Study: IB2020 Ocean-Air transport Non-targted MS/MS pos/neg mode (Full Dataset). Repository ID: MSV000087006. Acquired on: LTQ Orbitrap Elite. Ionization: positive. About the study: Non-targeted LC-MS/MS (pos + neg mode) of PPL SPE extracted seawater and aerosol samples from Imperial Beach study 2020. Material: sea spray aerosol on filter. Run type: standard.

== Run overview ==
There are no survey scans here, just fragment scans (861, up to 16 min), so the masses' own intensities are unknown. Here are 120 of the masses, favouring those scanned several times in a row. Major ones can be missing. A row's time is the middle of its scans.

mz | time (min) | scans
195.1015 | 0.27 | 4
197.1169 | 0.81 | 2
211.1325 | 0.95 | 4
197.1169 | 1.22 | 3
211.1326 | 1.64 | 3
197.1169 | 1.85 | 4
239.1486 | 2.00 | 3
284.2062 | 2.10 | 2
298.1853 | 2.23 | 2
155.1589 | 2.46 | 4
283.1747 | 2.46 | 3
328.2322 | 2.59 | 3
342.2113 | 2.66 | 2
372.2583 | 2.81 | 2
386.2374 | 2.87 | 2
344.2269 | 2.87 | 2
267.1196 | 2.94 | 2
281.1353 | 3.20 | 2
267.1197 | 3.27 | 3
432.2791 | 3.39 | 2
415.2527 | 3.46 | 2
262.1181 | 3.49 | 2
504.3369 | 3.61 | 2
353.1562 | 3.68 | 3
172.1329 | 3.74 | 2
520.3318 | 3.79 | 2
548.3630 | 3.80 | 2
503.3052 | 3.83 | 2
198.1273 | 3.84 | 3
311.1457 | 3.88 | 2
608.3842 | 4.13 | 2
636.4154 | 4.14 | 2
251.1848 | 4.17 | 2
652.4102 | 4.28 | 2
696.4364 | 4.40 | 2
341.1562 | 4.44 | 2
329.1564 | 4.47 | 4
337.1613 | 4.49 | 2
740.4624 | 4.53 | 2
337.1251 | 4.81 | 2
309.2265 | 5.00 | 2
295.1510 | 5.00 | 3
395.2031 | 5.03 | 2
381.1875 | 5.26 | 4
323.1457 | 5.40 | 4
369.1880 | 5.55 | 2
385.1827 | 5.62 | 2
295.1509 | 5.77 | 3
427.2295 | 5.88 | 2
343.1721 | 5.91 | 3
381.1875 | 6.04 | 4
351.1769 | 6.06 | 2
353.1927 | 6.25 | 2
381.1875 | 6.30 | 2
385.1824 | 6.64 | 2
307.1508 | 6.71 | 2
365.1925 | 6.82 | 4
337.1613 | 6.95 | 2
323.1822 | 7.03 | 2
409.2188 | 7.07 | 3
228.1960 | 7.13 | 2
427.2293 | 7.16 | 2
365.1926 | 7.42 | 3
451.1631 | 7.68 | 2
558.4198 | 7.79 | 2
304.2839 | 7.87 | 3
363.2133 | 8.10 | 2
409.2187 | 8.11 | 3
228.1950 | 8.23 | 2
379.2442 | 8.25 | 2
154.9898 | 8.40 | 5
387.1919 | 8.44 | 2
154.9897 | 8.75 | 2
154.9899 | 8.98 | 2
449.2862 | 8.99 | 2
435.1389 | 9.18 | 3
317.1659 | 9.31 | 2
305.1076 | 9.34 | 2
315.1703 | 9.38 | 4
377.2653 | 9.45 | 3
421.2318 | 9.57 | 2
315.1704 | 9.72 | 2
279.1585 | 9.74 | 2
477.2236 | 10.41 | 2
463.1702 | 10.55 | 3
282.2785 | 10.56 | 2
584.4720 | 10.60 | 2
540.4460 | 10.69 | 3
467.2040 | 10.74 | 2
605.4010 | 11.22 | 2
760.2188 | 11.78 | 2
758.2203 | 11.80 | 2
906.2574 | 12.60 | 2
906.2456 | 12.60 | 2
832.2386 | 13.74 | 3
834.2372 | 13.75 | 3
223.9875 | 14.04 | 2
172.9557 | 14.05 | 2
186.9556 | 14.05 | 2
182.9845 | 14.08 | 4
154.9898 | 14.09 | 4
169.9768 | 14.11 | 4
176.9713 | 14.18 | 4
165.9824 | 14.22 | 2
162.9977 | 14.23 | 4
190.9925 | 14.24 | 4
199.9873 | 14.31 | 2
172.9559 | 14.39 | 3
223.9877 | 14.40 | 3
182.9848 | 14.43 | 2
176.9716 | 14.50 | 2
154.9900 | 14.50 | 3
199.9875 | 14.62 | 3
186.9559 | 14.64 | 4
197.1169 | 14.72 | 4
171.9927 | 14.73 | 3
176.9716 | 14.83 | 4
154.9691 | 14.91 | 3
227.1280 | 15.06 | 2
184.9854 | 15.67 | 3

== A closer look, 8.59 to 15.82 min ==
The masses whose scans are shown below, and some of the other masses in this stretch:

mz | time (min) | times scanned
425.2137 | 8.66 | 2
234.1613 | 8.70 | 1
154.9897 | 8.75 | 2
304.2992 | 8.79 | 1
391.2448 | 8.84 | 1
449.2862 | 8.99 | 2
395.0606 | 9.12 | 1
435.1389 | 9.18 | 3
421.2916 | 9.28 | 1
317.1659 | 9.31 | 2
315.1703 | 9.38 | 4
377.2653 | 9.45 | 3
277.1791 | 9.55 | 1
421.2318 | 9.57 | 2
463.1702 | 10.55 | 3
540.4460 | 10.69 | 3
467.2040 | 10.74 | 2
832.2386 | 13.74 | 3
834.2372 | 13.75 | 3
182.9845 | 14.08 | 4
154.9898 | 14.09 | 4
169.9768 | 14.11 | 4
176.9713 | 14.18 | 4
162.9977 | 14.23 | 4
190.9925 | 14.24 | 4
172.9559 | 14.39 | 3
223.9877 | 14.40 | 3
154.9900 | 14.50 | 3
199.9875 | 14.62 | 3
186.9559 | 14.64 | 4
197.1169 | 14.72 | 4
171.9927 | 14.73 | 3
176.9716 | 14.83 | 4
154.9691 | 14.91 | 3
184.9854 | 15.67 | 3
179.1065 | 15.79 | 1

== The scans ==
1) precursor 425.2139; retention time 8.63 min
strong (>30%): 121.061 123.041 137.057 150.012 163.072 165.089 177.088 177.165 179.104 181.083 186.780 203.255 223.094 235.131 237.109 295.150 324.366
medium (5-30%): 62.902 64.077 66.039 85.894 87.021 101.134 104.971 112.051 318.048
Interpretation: C20H34NaO8+; most likely C20H34O8 as [M+Na]+. No structure assigned. A better scan would help confirm this.
Annotated peaks:
  295.150: C14H24NaO5+ (loss of C6H10O3)
  237.109: C11H18NaO4+ (loss of C9H16O4)
  235.131: C14H19O3+
  223.094: C10H16NaO4+
  181.083: C8H14NaO3+
  179.104: C9H16NaO2+
  177.088: C9H14NaO2+
  165.089: C8H14NaO2+
  163.072: C8H12NaO2+
  137.057: C6H10NaO2+
  123.041: C5H8NaO2+
  121.061: C6H10NaO+

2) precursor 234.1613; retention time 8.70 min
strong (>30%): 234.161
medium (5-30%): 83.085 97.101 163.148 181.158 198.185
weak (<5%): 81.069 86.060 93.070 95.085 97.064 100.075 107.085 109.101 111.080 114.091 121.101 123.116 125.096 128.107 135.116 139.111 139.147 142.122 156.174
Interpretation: Tentative composition C12H25ClNO+.
Annotated peaks:
  234.161: C12H25ClNO+ (precursor)
  198.185: C12H24NO+ (loss of HCl)
  156.174: C10H22N+ (loss of C2H3ClO)
  142.122: C8H16NO+ (loss of C4H9Cl)
  139.147: C10H19+ (loss of C2H6ClNO)
  128.107: C7H14NO+ (loss of C5H11Cl)
  125.096: C8H13O+
  123.116: C9H15+
  121.101: C9H13+
  114.091: C6H12NO+ (loss of C6H13Cl)
  111.080: C7H11O+
  109.101: C8H13+
  107.085: C8H11+
  100.075: C5H10NO+ (loss of C7H15Cl)
  97.101: C7H13+ (loss of C5H12ClNO)
  97.064: C6H9O+
  95.085: C7H11+
  93.070: C7H9+
  86.060: C4H8NO+ (loss of C8H17Cl)
  83.085: C6H11+ (loss of C6H14ClNO)
  81.069: C6H9+

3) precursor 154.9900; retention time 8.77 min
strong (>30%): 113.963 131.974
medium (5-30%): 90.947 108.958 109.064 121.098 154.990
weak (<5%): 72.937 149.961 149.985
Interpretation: Likely inorganic or metal-containing ion.

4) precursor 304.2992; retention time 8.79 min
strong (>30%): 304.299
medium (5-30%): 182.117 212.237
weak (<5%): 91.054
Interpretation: Ion formula C21H38N+; adduct and structure open. Class: Benzene and substituted derivatives.
Annotated peaks:
  304.299: C21H38N+ (precursor)
  212.237: C14H30N+ (loss of C7H8)
  91.054: C7H7+

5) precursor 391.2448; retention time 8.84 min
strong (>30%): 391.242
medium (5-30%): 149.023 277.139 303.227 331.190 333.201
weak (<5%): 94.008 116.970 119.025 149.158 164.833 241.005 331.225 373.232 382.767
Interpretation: C21H36NaO5+; most likely C21H36O5 as [M+Na]+. No structure assigned.

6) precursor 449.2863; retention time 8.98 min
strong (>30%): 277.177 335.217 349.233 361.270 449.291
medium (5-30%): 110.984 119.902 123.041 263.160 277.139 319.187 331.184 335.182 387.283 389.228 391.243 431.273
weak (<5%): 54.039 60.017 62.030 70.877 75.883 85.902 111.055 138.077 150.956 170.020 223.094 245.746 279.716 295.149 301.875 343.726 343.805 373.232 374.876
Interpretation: Small ions: 138.077 C5H8N5+, 111.055 C5H7N2O+. Formula candidates: C24H42NaO6+ 0.35; C22H37N6O4+ 0.18.

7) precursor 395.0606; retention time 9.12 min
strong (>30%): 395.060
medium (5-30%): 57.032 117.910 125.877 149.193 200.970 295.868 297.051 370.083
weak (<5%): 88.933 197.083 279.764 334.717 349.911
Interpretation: Likely inorganic or metal-containing ion.

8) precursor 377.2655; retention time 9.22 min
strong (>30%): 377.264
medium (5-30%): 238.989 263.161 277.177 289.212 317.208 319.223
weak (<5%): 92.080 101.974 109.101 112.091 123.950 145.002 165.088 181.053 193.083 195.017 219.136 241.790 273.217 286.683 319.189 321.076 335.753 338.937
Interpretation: C21H38NaO4+; most likely C21H38O4 as [M+Na]+. No structure assigned.
Annotated peaks:
  377.264: C21H38NaO4+ (precursor)
  319.223: C18H32NaO3+ (loss of C3H6O)
  317.208: C18H30NaO3+ (loss of C3H8O)
  289.212: C17H30NaO2+ (loss of C4H8O2)
  263.161: C14H24NaO3+ (loss of C7H14O)
  193.083: C9H14NaO3+ (loss of C12H24O)
  165.088: C8H14NaO2+
  109.101: C8H13+

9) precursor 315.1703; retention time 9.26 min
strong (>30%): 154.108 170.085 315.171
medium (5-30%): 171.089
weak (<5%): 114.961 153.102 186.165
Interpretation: Small ions: 154.108 C6H12N5+, 153.102 C8H13N2O+.

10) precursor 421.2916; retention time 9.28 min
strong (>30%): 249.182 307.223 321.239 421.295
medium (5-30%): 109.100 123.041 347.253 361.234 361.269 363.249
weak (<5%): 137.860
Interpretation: C23H42NaO5+; most likely C23H42O5 as [M+Na]+. No structure assigned.
Annotated peaks:
  421.295: C23H42NaO5+ (precursor)
  363.249: C20H36NaO4+ (loss of C3H6O)
  361.269: C21H38NaO3+ (loss of C2H4O2)
  361.234: C20H34NaO4+ (loss of C3H8O)
  347.253: C20H36NaO3+ (loss of C3H6O2)
  321.239: C18H34NaO3+ (loss of C5H8O2)
  307.223: C17H32NaO3+ (loss of C6H10O2)
  249.182: C14H26NaO2+ (loss of C9H16O3)
  123.041: C5H8NaO2+
  109.100: C8H13+

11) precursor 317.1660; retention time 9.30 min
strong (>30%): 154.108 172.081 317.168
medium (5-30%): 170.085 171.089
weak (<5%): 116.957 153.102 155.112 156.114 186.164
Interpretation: Small ions: 154.108 C6H12N5+, 153.102 C8H13N2O+.

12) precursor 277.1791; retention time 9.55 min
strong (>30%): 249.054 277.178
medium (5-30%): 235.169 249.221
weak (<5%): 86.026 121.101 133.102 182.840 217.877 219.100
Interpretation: Tentative composition C17H25O3+.

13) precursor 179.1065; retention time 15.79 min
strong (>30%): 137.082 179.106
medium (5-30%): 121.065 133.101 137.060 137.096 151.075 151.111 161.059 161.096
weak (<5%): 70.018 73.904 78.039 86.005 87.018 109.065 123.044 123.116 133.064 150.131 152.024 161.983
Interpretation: Ion formula C11H15O2+; adduct and structure open.

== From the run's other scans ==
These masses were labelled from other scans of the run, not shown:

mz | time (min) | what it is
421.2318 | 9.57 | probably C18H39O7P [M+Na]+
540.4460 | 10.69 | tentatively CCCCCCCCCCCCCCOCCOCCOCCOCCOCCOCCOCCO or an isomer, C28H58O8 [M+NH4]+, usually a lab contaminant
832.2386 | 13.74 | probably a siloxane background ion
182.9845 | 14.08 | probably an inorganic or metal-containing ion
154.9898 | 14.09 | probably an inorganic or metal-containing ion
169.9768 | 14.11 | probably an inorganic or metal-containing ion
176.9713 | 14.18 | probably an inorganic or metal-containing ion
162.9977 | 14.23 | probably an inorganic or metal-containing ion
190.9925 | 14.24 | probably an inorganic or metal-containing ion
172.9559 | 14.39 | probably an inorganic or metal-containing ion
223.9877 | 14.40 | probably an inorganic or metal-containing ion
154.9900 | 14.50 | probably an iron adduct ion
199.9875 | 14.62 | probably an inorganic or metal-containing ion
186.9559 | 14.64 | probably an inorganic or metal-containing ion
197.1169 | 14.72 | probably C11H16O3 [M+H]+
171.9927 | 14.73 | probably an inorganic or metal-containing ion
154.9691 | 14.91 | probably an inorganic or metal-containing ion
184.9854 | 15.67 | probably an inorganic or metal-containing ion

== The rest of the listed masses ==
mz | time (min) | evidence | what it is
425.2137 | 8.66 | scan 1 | probably C20H34O8 [M+Na]+
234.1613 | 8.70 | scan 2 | tentatively C12H25ClNO+
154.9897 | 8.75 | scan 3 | probably an inorganic or metal-containing ion
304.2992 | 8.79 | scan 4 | C21H38N+
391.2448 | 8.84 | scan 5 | probably C21H36O5 [M+Na]+
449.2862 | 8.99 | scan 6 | unlabelled
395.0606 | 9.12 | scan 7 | probably an inorganic or metal-containing ion
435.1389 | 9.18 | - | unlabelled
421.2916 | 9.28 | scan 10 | probably C23H42O5 [M+Na]+
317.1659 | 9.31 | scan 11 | unlabelled
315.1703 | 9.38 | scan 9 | unlabelled
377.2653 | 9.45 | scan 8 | probably C21H38O4 [M+Na]+
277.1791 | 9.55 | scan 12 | tentatively C17H25O3+
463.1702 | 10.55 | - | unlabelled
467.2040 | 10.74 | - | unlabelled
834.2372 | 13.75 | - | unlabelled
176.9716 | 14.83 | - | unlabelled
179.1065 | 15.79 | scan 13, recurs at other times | probably C11H15O2+ (perhaps background, or a peak's tail)